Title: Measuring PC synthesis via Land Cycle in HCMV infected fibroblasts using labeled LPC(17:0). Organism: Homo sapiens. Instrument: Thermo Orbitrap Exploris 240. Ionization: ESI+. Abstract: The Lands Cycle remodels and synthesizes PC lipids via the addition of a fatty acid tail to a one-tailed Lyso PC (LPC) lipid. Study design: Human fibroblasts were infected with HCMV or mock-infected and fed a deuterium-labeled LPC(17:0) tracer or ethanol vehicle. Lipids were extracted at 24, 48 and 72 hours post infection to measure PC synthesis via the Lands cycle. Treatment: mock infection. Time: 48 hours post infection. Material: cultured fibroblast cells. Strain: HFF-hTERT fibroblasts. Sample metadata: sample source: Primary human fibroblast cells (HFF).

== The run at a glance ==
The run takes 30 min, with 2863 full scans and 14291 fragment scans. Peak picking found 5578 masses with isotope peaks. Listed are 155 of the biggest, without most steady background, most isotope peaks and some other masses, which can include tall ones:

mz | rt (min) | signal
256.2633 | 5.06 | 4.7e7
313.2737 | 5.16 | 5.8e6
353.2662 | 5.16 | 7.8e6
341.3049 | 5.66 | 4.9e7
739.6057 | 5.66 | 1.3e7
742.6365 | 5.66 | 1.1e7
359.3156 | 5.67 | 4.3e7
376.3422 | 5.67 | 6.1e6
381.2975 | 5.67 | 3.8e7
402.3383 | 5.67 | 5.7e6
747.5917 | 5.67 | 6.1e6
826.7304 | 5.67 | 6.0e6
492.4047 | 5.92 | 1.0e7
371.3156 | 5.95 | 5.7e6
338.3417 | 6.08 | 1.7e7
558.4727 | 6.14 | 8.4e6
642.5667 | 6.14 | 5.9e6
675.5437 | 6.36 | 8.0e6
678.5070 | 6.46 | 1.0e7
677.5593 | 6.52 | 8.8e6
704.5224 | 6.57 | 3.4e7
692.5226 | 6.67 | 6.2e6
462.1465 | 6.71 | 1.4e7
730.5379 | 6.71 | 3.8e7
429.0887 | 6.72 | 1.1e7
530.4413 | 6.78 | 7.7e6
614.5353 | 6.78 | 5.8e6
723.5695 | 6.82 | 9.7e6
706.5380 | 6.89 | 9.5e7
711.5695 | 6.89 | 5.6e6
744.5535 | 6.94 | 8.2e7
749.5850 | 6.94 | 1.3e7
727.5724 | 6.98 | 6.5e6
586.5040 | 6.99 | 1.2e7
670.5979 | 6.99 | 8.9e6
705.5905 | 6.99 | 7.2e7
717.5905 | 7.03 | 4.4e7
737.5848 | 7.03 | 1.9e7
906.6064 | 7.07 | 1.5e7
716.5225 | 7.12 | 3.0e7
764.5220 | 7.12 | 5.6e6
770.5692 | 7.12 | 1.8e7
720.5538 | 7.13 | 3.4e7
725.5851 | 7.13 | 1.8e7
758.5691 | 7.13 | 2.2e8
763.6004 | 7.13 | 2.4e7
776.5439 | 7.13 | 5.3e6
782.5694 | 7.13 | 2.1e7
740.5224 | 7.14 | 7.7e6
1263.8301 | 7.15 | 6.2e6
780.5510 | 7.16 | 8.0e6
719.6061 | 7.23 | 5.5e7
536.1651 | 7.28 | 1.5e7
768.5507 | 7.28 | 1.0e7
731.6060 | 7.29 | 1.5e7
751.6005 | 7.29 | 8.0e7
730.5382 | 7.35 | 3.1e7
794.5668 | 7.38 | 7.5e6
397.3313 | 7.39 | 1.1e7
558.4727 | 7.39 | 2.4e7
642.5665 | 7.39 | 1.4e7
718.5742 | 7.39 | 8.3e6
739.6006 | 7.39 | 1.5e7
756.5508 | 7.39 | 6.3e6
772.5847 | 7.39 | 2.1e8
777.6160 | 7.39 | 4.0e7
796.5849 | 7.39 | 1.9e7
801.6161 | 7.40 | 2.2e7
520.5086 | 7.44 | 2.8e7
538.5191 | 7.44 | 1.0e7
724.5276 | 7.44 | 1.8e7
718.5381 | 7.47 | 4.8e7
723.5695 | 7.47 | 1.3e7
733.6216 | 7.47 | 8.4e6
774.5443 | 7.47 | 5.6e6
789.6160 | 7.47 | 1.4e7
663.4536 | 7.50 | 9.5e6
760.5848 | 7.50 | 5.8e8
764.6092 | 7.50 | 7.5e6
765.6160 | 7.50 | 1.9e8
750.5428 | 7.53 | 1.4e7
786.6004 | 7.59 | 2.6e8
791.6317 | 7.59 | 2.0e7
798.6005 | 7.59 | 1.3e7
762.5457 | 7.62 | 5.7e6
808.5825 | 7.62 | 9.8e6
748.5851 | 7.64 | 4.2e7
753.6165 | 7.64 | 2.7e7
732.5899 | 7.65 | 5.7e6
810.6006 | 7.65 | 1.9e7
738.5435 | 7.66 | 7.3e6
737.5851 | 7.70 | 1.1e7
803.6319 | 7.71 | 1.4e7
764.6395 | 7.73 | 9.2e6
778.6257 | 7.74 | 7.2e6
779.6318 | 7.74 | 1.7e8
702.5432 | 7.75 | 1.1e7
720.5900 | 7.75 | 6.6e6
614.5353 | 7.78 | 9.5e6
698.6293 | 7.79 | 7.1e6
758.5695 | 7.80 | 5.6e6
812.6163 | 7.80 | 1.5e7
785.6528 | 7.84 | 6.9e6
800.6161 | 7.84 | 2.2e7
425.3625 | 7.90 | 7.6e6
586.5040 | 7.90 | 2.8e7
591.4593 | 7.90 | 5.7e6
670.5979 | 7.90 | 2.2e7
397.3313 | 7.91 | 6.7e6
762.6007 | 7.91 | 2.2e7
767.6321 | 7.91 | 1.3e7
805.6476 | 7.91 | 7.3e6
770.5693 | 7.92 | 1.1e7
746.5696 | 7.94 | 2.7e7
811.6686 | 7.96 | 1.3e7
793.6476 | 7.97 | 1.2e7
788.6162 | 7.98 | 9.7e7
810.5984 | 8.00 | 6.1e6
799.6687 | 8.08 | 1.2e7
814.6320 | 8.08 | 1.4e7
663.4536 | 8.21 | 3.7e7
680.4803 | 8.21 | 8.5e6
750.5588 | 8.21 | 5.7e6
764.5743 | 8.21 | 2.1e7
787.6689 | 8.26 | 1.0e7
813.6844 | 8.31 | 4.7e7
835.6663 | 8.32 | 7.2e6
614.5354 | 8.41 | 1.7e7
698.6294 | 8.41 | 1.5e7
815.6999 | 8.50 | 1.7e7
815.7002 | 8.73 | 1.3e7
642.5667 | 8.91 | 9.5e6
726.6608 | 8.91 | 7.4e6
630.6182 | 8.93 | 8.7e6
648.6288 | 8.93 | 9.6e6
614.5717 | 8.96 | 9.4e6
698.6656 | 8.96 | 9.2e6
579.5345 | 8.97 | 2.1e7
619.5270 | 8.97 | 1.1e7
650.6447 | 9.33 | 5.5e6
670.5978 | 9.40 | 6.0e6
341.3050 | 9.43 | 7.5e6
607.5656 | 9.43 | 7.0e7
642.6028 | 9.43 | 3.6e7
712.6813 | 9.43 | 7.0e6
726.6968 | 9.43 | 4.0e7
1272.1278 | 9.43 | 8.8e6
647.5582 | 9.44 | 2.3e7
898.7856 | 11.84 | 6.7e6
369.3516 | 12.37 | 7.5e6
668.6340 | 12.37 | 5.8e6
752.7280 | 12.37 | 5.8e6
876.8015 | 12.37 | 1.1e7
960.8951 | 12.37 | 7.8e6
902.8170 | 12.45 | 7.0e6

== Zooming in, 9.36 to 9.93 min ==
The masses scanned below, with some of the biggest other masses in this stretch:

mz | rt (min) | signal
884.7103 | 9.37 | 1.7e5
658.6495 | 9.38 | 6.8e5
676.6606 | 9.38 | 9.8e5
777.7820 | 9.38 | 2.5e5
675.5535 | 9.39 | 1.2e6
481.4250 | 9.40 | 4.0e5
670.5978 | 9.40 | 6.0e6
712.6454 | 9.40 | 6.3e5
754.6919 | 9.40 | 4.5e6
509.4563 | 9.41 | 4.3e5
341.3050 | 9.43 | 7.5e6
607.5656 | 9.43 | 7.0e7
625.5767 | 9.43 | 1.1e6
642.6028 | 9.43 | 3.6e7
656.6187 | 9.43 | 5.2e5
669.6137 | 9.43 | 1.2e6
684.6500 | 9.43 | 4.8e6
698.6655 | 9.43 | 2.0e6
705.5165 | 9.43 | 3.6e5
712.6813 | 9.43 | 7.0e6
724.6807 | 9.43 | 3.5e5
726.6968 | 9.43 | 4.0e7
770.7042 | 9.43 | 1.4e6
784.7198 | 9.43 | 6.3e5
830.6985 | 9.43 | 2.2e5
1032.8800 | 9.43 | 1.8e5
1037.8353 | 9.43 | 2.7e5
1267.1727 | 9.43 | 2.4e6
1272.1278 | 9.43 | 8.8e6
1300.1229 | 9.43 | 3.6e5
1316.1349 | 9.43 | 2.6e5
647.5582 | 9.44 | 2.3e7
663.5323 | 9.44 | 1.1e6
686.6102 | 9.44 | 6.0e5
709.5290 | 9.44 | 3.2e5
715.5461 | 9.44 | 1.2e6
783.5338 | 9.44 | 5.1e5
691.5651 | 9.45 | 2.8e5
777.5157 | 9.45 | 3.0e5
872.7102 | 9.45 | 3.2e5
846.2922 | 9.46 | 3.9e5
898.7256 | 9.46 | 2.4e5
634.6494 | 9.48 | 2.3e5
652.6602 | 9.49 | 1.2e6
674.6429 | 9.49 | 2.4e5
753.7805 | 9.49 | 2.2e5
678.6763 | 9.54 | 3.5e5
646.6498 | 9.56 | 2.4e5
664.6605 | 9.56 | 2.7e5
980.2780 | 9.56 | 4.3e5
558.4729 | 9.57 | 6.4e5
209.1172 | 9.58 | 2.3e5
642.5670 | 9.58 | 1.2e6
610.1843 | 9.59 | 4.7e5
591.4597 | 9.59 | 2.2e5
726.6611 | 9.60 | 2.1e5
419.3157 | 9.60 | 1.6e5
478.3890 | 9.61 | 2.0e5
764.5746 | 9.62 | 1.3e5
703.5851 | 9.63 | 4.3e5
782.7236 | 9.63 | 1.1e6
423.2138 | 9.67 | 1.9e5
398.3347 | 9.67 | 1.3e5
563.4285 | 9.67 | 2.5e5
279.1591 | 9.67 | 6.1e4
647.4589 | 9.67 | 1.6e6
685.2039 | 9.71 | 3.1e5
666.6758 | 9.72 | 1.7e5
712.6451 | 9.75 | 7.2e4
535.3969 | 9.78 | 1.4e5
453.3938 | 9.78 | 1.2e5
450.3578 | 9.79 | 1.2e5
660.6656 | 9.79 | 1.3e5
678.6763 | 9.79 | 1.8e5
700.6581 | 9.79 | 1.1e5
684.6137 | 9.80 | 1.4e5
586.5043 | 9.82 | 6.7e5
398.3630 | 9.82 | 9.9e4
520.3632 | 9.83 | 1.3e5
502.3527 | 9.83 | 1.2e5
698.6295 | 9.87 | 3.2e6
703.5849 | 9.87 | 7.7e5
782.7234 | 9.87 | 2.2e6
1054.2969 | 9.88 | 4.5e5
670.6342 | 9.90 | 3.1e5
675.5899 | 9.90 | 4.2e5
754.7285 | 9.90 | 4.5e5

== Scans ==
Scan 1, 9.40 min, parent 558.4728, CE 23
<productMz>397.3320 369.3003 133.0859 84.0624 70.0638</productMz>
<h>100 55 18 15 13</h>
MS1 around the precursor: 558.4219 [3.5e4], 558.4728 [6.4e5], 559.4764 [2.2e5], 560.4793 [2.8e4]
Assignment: Ion formula C32H64NO6+; adduct and structure open. Confidence 0.96. Class: Glycerolipids.
Assigned peaks:
- m/z 397.3320 C24H45O4+
- m/z 369.3003 C22H41O4+

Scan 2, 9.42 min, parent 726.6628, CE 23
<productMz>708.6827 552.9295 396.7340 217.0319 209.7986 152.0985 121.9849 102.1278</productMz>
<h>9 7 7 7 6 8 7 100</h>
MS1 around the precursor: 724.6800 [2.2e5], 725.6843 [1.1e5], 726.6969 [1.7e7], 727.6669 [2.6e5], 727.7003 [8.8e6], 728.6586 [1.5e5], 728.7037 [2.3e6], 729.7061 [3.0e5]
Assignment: Ion formula probably C44H88NO6+. This scan alone may not settle the call. Confidence 0.85.

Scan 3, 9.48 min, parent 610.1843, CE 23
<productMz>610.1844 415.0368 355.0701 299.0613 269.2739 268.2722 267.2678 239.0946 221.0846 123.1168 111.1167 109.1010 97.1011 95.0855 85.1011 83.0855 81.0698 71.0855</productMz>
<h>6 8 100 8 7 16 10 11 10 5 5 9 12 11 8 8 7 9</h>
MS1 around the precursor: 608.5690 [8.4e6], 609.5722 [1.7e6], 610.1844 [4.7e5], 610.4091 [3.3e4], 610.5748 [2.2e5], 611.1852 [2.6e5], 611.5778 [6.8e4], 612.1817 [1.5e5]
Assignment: Reads as siloxane background ion. This scan alone may not settle the call. Confidence 0.93. The spectrum may be mixed.

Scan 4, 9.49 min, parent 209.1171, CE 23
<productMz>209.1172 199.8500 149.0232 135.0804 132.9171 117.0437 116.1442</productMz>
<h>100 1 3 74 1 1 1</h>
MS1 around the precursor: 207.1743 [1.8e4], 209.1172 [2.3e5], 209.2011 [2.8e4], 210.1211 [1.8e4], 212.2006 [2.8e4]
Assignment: Ion formula C12H17O3+; adduct and structure open. Confidence 0.96.
Assigned peaks:
- m/z 209.1172 C12H17O3+ precursor
- m/z 135.0804 C9H11O+ loss of C3H6O2

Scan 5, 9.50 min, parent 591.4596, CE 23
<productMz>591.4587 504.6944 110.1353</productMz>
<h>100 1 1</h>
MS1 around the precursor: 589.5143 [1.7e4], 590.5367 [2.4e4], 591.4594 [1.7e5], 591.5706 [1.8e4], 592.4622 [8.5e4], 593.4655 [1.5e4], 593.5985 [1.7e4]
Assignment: Ion formula probably C34H64NaO6+. This scan alone may not settle the call.

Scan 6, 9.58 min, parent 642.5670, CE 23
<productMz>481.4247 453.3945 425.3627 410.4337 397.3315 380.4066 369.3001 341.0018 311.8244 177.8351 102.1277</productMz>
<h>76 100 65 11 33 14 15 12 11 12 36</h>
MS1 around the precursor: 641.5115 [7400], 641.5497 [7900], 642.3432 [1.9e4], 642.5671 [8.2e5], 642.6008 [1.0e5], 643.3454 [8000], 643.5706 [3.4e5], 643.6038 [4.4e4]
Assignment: Ion formula C38H76NO6+; adduct and structure open. Confidence 0.99.
Assigned peaks:
- m/z 481.4247 C30H57O4+
- m/z 453.3945 C28H53O4+
- m/z 425.3627 C26H49O4+
- m/z 397.3315 C24H45O4+
- m/z 369.3001 C22H41O4+

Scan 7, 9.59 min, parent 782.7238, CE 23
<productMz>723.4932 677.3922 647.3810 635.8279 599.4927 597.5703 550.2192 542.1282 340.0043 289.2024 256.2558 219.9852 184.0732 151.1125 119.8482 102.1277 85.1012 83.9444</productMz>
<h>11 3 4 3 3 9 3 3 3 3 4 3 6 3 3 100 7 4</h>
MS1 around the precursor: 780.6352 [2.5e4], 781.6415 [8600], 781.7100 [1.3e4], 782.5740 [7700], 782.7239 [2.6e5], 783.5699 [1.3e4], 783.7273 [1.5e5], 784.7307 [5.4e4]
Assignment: Ion formula probably C48H96NO6+. This scan alone may not settle the call. Confidence 0.87.
Assigned peaks:
- m/z 85.1012 C6H13+

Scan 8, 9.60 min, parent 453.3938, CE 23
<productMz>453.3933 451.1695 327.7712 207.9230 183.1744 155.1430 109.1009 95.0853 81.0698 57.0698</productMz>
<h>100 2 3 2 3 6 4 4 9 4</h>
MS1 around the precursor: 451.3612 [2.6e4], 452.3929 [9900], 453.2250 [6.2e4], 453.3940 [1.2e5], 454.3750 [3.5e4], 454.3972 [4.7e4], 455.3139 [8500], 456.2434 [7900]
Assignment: Ion formula C28H53O4+; adduct and structure open. Confidence 0.99.
Assigned peaks:
- m/z 453.3933 C28H53O4+ precursor
- m/z 183.1744 C12H23O+
- m/z 155.1430 C10H19O+
- m/z 109.1009 C8H13+
- m/z 95.0853 C7H11+
- m/z 81.0698 C6H9+
- m/z 57.0698 C4H9+

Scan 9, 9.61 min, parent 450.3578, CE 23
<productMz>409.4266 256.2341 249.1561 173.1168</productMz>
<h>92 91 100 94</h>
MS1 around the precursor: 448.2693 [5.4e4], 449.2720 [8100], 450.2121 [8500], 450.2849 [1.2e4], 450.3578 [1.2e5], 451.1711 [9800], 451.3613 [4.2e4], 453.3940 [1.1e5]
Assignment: Ion formula probably C27H48NO4+. Much of the strong signal is not assigned to this ion.

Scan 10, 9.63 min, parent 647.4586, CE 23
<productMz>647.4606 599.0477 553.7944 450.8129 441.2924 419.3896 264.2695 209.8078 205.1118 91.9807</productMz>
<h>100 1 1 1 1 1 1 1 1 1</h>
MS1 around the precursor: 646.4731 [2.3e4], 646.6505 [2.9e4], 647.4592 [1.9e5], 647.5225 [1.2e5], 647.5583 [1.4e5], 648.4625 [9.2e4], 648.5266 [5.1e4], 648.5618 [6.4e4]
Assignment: Ion formula probably C42H64O3P+. The spectrum may be mixed.

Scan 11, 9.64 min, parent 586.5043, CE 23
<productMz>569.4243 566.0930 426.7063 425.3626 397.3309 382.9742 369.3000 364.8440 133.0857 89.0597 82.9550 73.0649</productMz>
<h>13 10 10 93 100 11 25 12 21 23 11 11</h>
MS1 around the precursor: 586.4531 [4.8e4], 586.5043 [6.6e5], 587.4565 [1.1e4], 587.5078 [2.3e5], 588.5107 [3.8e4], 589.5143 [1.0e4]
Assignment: Ion formula probably C34H68NO6+.
Assigned peaks:
- m/z 425.3626 C26H49O4+
- m/z 397.3309 C24H45O4+
- m/z 369.3000 C22H41O4+
- m/z 73.0649 C4H9O+

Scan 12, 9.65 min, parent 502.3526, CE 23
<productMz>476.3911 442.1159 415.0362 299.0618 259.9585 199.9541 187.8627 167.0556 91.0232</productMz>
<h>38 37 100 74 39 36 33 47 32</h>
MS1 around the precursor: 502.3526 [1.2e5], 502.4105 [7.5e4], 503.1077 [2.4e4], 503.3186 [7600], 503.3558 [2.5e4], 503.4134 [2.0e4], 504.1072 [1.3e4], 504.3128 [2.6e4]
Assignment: Reads as siloxane background ion. This scan alone may not settle the call. Confidence 0.93.

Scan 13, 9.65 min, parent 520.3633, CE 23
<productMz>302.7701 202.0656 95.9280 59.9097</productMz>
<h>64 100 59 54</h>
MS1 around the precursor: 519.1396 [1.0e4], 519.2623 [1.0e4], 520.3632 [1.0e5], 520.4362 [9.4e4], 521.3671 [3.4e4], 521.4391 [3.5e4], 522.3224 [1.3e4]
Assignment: Ion formula probably C30H50NO6+. Much of the strong signal is not assigned to this ion.

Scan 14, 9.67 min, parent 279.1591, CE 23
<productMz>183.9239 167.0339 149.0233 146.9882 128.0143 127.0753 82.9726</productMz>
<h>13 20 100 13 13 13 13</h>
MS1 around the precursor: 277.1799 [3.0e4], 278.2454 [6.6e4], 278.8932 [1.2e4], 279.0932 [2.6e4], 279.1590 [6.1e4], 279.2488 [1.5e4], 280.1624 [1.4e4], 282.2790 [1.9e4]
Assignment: Likely formula C16H22O4 ([M+H]+, ion C16H23O4+). Confidence 0.95. Class: Benzene and substituted derivatives.
Assigned peaks:
- m/z 167.0339 C8H7O4+
- m/z 149.0233 C8H5O3+
- m/z 127.0753 C7H11O2+

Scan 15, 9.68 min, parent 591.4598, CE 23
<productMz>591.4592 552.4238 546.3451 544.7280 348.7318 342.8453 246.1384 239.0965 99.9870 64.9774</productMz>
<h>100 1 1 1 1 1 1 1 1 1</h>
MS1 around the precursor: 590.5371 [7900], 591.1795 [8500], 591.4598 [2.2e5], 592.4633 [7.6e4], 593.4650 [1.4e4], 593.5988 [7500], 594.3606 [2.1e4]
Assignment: Ion formula probably C34H64NaO6+. This scan alone may not settle the call.

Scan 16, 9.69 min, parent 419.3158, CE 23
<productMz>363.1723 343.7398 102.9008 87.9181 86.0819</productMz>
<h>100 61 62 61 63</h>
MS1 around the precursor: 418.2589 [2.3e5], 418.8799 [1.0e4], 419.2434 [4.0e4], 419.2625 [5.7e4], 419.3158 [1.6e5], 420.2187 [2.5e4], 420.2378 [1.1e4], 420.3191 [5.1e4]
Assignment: Ion formula probably C26H43O4+. This scan alone may not settle the call. Much of the strong signal is not assigned to this ion.

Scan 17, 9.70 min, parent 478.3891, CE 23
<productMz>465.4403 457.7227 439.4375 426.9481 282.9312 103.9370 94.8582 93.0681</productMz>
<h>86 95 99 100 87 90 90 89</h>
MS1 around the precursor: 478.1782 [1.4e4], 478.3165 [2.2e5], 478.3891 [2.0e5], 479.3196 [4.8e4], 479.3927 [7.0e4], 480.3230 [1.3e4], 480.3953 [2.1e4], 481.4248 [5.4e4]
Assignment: Ion formula probably C29H52NO4+. This scan alone may not settle the call. Much of the strong signal is not assigned to this ion. The spectrum may be mixed.

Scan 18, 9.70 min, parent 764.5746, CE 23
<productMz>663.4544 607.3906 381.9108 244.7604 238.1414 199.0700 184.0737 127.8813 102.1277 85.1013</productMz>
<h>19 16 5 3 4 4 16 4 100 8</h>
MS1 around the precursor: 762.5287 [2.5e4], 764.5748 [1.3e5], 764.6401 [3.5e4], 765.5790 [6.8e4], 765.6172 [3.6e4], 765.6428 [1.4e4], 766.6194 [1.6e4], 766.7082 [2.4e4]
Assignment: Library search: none. No formula scored well.

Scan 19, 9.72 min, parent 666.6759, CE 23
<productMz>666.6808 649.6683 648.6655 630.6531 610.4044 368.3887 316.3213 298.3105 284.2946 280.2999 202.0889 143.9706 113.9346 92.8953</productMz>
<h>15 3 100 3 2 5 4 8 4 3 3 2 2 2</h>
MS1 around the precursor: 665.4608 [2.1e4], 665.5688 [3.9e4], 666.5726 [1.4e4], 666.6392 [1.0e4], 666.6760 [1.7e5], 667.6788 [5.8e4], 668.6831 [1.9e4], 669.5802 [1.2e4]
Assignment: Tentatively the lipid Cer 43:0;O2 (C43H87NO3, [M+H]+). Confidence 0.62.
Assigned peaks:
- m/z 666.6808 C43H88NO3+ precursor
- m/z 648.6655 C43H86NO2+ loss of H2O
- m/z 368.3887 C24H50NO+
- m/z 298.3105 C19H40NO+

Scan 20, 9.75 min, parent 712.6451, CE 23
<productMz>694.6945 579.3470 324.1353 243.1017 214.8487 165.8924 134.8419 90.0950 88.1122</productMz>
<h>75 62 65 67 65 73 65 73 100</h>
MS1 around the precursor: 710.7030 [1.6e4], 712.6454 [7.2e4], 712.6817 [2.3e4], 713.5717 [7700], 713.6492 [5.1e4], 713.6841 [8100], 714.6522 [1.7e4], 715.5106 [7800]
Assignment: Ion formula probably C43H86NO6+. Much of the strong signal is not assigned to this ion.

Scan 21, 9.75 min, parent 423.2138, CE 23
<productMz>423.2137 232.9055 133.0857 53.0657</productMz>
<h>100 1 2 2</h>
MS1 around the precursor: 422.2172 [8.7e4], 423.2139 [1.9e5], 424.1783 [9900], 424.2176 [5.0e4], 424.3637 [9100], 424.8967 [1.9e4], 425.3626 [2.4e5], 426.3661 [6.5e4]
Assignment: Ion formula probably C24H32NaO5+. Another ion of the same compound would help confirm this.

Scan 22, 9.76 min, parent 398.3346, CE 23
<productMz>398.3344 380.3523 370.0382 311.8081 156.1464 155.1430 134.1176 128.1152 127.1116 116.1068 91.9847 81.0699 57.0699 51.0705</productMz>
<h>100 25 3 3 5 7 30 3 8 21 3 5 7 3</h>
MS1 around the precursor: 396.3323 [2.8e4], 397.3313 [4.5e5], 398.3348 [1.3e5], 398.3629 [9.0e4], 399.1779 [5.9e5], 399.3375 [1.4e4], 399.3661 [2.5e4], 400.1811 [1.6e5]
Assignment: Ion formula C24H45O4+; adduct and structure open. What was isolated is the M+1 isotope of that ion.

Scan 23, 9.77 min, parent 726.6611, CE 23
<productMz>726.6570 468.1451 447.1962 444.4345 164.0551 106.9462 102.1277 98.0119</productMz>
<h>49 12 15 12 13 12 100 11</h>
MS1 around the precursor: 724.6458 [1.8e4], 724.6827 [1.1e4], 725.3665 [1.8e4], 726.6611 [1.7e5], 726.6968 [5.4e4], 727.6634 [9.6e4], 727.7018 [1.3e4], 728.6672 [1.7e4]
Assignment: Ion formula C44H88NO6+; adduct and structure open. This scan alone may not settle the call. Confidence 0.98.
Assigned peaks:
- m/z 726.6570 C44H88NO6+ precursor
- m/z 164.0551 C5H10NO5+

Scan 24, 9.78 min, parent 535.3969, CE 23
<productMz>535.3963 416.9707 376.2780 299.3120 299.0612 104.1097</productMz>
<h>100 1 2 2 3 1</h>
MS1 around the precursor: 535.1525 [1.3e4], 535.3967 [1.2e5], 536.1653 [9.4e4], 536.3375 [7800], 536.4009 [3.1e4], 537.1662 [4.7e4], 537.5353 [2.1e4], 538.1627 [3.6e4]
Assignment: Ion formula probably C30H56NaO6+. This scan alone may not settle the call.

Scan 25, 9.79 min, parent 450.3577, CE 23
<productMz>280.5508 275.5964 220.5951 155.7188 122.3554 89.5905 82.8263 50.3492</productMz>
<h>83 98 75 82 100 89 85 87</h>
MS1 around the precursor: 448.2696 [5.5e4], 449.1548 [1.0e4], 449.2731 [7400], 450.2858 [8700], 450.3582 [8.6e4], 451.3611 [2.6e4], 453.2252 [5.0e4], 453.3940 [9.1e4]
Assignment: Ion formula probably C27H48NO4+. This scan alone may not settle the call. Much of the strong signal is not assigned to this ion.

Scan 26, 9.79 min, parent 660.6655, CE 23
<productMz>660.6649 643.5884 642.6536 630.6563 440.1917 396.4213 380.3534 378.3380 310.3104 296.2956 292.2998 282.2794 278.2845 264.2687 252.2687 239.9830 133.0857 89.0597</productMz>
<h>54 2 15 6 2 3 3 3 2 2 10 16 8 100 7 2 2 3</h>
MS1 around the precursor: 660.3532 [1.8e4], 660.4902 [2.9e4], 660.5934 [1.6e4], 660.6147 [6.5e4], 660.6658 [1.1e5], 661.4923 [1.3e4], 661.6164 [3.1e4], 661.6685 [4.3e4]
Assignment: Likely formula C44H87NO3 ([M+H-H2O]+, ion C44H86NO2+). Confidence 0.96.
Assigned peaks:
- m/z 660.6649 C44H86NO2+ precursor
- m/z 642.6536 C44H84NO+ loss of H2O
- m/z 630.6563 C43H84NO+ loss of CH2O
- m/z 292.2998 C20H38N+
- m/z 282.2794 C18H36NO+
- m/z 278.2845 C19H36N+
- m/z 264.2687 C18H34N+
- m/z 252.2687 C17H34N+

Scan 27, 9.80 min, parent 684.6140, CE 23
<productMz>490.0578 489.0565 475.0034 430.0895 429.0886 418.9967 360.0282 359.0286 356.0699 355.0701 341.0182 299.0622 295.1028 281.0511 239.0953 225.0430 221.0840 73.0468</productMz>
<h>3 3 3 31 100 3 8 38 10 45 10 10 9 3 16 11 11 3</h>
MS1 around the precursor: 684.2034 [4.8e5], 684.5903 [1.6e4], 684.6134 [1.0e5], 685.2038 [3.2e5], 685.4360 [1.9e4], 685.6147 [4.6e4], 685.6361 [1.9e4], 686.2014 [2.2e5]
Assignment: Reads as siloxane background ion. Confidence 0.95. The spectrum may be mixed.

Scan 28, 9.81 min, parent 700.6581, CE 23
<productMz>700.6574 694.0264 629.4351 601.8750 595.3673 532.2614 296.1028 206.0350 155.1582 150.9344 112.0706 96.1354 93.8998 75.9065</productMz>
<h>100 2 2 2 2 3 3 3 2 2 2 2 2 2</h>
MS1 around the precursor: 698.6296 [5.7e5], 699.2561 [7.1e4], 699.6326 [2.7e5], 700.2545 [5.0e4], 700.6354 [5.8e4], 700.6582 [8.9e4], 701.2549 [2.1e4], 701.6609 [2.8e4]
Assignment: Ion formula probably C44H87NNaO3+. Another ion of the same compound would help confirm this. The spectrum may be mixed.

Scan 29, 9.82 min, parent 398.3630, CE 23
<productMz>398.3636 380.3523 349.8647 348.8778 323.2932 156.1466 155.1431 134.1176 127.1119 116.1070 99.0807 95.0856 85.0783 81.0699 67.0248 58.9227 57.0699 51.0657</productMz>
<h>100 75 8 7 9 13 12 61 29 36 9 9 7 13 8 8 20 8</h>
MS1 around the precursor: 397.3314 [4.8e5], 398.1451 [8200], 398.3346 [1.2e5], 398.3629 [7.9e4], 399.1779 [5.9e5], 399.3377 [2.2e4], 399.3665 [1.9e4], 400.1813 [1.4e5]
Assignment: Tentatively the lipid FA 18:1 amide of diisopropanolamine (C24H47NO3, [M+H]+). Confidence 0.58. The spectrum may be mixed.
Assigned peaks:
- m/z 398.3636 C24H48NO3+ precursor
- m/z 380.3523 C24H46NO2+ loss of H2O
- m/z 155.1431 C10H19O+
- m/z 134.1176 C6H16NO2+
- m/z 127.1119 C8H15O+
- m/z 116.1070 C6H14NO+
- m/z 99.0807 C6H11O+
- m/z 95.0856 C7H11+
- m/z 81.0699 C6H9+
- m/z 57.0699 C4H9+

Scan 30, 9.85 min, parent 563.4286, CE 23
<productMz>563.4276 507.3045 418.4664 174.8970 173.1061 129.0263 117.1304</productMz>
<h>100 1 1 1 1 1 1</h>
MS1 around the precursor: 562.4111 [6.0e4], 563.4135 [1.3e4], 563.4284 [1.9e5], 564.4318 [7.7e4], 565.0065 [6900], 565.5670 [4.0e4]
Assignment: Ion formula probably C32H60NaO6+. Another ion of the same compound would help confirm this.

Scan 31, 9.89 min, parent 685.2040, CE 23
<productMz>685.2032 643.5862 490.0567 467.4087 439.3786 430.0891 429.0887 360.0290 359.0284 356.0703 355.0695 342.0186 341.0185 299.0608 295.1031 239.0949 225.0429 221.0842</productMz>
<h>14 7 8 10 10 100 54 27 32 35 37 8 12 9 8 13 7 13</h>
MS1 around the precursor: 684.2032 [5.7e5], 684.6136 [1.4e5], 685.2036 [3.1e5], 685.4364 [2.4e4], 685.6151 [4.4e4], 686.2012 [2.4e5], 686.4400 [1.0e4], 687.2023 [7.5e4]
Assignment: Reads as siloxane background ion. Confidence 0.95.

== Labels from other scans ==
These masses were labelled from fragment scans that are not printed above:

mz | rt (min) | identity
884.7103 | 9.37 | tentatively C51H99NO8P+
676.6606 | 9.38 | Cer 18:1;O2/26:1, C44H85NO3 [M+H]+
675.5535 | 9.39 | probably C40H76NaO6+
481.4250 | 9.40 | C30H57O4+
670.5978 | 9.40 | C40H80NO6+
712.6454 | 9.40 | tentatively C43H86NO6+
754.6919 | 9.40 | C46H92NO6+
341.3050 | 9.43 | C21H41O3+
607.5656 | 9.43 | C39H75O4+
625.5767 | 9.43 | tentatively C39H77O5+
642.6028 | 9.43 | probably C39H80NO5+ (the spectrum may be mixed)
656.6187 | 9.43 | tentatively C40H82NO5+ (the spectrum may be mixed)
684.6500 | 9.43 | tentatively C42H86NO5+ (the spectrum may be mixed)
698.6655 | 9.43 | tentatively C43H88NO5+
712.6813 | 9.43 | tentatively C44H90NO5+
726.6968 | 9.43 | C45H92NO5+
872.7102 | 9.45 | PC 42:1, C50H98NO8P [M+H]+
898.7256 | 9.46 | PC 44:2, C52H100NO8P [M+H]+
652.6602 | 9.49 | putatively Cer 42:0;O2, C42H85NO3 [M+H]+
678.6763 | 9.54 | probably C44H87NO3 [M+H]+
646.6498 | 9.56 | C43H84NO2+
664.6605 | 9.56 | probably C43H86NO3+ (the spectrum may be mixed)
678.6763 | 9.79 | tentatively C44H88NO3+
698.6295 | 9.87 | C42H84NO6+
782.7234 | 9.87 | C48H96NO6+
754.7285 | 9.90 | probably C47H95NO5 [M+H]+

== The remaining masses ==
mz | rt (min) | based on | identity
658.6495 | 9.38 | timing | probably [M+H-H2O]+ of the molecule that gives 676.6606 (Cer 18:1;O2/26:1)
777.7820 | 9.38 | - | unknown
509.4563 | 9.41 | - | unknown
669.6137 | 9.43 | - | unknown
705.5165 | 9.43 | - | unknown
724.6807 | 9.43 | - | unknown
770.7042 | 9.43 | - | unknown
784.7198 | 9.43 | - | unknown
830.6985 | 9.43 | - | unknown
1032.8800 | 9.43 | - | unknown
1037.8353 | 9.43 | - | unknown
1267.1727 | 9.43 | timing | probably [2M+NH4]+ of the molecule that gives 625.5767 (tentatively C39H76O5)
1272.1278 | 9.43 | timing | probably [2M+Na]+ of the molecule that gives 642.6028 (C39H76O5)
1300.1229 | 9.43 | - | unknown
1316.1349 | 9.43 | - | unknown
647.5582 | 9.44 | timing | probably [M+Na]+ of the molecule that gives 642.6028 (C39H76O5)
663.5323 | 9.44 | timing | probably [M+K]+ of the molecule that gives 642.6028 (C39H76O5)
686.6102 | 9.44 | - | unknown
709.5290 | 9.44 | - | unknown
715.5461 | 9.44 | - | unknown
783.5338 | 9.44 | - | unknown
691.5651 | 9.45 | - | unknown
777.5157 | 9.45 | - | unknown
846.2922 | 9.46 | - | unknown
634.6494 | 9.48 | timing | probably [M+H-H2O]+ of the molecule that gives 652.6602 (putatively Cer 42:0;O2)
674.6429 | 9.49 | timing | probably [M+Na]+ of the molecule that gives 652.6602 (putatively Cer 42:0;O2)
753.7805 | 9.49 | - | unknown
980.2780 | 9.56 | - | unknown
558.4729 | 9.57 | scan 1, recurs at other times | C32H64NO6+ (perhaps background, or a peak's tail)
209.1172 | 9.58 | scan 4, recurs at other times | C12H17O3+ (perhaps background, or a peak's tail)
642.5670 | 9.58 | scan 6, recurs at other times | C38H76NO6+ (perhaps background, or a peak's tail)
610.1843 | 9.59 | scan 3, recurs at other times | probably a siloxane background ion (perhaps background, or a peak's tail)
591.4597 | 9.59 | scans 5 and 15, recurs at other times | tentatively C34H64NaO6+ (perhaps background, or a peak's tail)
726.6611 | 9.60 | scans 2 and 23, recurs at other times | tentatively C44H88NO6+ (perhaps background, or a peak's tail)
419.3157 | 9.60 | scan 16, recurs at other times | tentatively C26H43O4+ (the spectrum may be mixed) (perhaps background, or a peak's tail)
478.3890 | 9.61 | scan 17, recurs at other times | tentatively C29H52NO4+ (the spectrum may be mixed) (perhaps background, or a peak's tail)
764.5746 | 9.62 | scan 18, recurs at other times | unknown (perhaps background, or a peak's tail)
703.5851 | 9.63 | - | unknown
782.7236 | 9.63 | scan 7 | tentatively C48H96NO6+
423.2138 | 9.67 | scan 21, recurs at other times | tentatively C24H32NaO5+ (perhaps background, or a peak's tail)
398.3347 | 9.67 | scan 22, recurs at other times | perhaps an isotope peak of C24H45O4+ (perhaps background, or a peak's tail)
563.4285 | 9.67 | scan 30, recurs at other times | tentatively C32H60NaO6+ (perhaps background, or a peak's tail)
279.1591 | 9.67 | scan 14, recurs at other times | probably C16H22O4 [M+H]+ (perhaps background, or a peak's tail)
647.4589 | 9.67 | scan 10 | tentatively C42H64O3P+ (the spectrum may be mixed)
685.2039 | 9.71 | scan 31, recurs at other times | probably a siloxane background ion (perhaps background, or a peak's tail)
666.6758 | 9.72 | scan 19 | tentatively Cer 43:0;O2, C43H87NO3 [M+H]+
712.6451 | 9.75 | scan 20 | tentatively C43H86NO6+ (the spectrum may be mixed)
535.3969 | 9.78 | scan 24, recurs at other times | tentatively C30H56NaO6+ (perhaps background, or a peak's tail)
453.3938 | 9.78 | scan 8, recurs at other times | C28H53O4+ (perhaps background, or a peak's tail)
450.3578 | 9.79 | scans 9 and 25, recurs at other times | tentatively C27H48NO4+ (the spectrum may be mixed) (perhaps background, or a peak's tail)
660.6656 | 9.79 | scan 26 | probably C44H87NO3 [M+H-H2O]+
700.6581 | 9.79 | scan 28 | tentatively C44H87NNaO3+ (the spectrum may be mixed)
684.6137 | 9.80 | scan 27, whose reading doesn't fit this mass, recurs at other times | unknown (perhaps background, or a peak's tail)
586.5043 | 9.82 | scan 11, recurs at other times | tentatively C34H68NO6+ (perhaps background, or a peak's tail)
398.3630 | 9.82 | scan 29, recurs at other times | tentatively FA 18:1 amide of diisopropanolamine, C24H47NO3 [M+H]+ (the spectrum may be mixed), usually a lab contaminant (perhaps background, or a peak's tail)
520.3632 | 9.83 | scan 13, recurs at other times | tentatively C30H50NO6+ (the spectrum may be mixed) (perhaps background, or a peak's tail)
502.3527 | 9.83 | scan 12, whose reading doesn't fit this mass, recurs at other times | unknown (perhaps background, or a peak's tail)
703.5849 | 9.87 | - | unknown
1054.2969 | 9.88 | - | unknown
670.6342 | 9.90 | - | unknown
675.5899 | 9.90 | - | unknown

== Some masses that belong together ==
- At 9.38 min, 2 masses probably come from one molecule, Cer 18:1;O2/26:1 (C44H85NO3): 676.6606 [M+H]+ and 658.6495 [M+H-H2O]+.
- At 9.43 min, 4 masses probably come from one molecule, C39H76O5: 642.6028 [M+NH4]+, 647.5582 [M+Na]+, 663.5323 [M+K]+ and 1272.1278 [2M+Na]+.
- At 9.43 min, 2 masses probably come from one molecule, C39H76O5: 625.5767 [M+H]+ and 1267.1727 [2M+NH4]+.
- At 9.49 min, 3 masses probably come from one molecule, putatively Cer 42:0;O2 (C42H85NO3): 652.6602 [M+H]+, 674.6429 [M+Na]+ and 634.6494 [M+H-H2O]+.